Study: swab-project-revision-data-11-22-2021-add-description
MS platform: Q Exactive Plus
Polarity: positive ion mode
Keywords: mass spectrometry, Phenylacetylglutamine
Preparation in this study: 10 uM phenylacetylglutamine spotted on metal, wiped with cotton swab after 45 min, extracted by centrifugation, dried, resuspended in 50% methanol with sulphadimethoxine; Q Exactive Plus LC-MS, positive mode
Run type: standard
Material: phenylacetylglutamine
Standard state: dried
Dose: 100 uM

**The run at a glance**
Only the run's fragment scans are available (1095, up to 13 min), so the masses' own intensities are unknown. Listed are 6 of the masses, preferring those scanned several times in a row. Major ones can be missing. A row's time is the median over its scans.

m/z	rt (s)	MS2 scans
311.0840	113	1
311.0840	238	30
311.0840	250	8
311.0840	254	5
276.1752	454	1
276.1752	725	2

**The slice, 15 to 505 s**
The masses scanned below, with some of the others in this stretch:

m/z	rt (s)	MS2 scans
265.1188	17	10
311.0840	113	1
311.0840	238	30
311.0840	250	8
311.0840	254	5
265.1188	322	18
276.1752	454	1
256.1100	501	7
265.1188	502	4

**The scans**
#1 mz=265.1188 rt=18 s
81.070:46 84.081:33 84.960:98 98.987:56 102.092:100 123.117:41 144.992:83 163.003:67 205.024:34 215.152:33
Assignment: Phenylacetylglutamine, NC(=O)CCC(NC(=O)Cc1ccccc1)C(=O)O; C13H16N2O4, [M+H]+. No standard was run. This scan alone may not settle the call.
Peak assignments: m/z 123.117 C9H15+ | m/z 102.092 C5H12NO+ | m/z 84.081 C5H10N+ | m/z 81.070 C6H9+
Possible structures for C13H16N2O4 [M+H]+ (probability): 93% Phenylacetylglutamine, NC(=O)CCC(NC(=O)Cc1ccccc1)C(=O)O | 7% not listed

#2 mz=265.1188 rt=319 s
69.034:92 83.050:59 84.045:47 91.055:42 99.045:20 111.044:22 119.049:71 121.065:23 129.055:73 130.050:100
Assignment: Likely formula C13H16N2O4 ([M+H]+, ion C13H17N2O4+).
Peak assignments: m/z 130.050 C5H8NO3+ | m/z 129.055 C6H9O3+ | m/z 121.065 C8H9O+ | m/z 119.049 C8H7O+ | m/z 111.044 C6H7O2+ | m/z 99.045 C5H7O2+ | m/z 91.055 C7H7+ | m/z 84.045 C4H6NO+ | m/z 83.050 C5H7O+ | m/z 69.034 C4H5O+

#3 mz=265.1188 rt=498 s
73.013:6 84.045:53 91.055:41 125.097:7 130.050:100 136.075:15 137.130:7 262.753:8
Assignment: [M+H]+ of C13H16N2O4, probably Phenylacetylglutamine, NC(=O)CCC(NC(=O)Cc1ccccc1)C(=O)O. This scan alone may not settle the call.
Peak assignments: m/z 136.075 C8H10NO+ (*NC(=O)Cc1ccccc1) | m/z 130.050 C5H8NO3+ (*C(CCC(N)=O)C(=O)O) | m/z 91.055 C7H7+ benzyl/tropylium | m/z 84.045 C4H6NO+
Possible structures for C13H16N2O4 [M+H]+ (probability): 89% Phenylacetylglutamine, NC(=O)CCC(NC(=O)Cc1ccccc1)C(=O)O | 11% not listed

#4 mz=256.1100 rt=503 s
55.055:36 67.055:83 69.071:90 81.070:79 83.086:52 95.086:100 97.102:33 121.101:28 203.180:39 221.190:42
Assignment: Fragments with one fitting formula: 121.101 C9H13+, 97.102 C7H13+, 95.086 C7H11+, 83.086 C6H11+, 81.070 C6H9+.

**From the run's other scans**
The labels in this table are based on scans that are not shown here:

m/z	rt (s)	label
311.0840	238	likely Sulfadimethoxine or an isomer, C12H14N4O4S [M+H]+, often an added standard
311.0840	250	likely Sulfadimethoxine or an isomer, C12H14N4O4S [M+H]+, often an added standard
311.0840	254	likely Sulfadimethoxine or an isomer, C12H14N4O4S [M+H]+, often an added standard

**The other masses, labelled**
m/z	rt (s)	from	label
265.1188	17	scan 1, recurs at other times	likely Phenylacetylglutamine, C13H16N2O4 [M+H]+ (perhaps background, or a peak's tail)
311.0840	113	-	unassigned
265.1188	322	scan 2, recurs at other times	probably C13H16N2O4 [M+H]+ (perhaps background, or a peak's tail)
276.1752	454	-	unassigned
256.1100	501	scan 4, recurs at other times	unassigned (perhaps background, or a peak's tail)
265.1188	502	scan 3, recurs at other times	likely Phenylacetylglutamine, C13H16N2O4 [M+H]+ (perhaps background, or a peak's tail)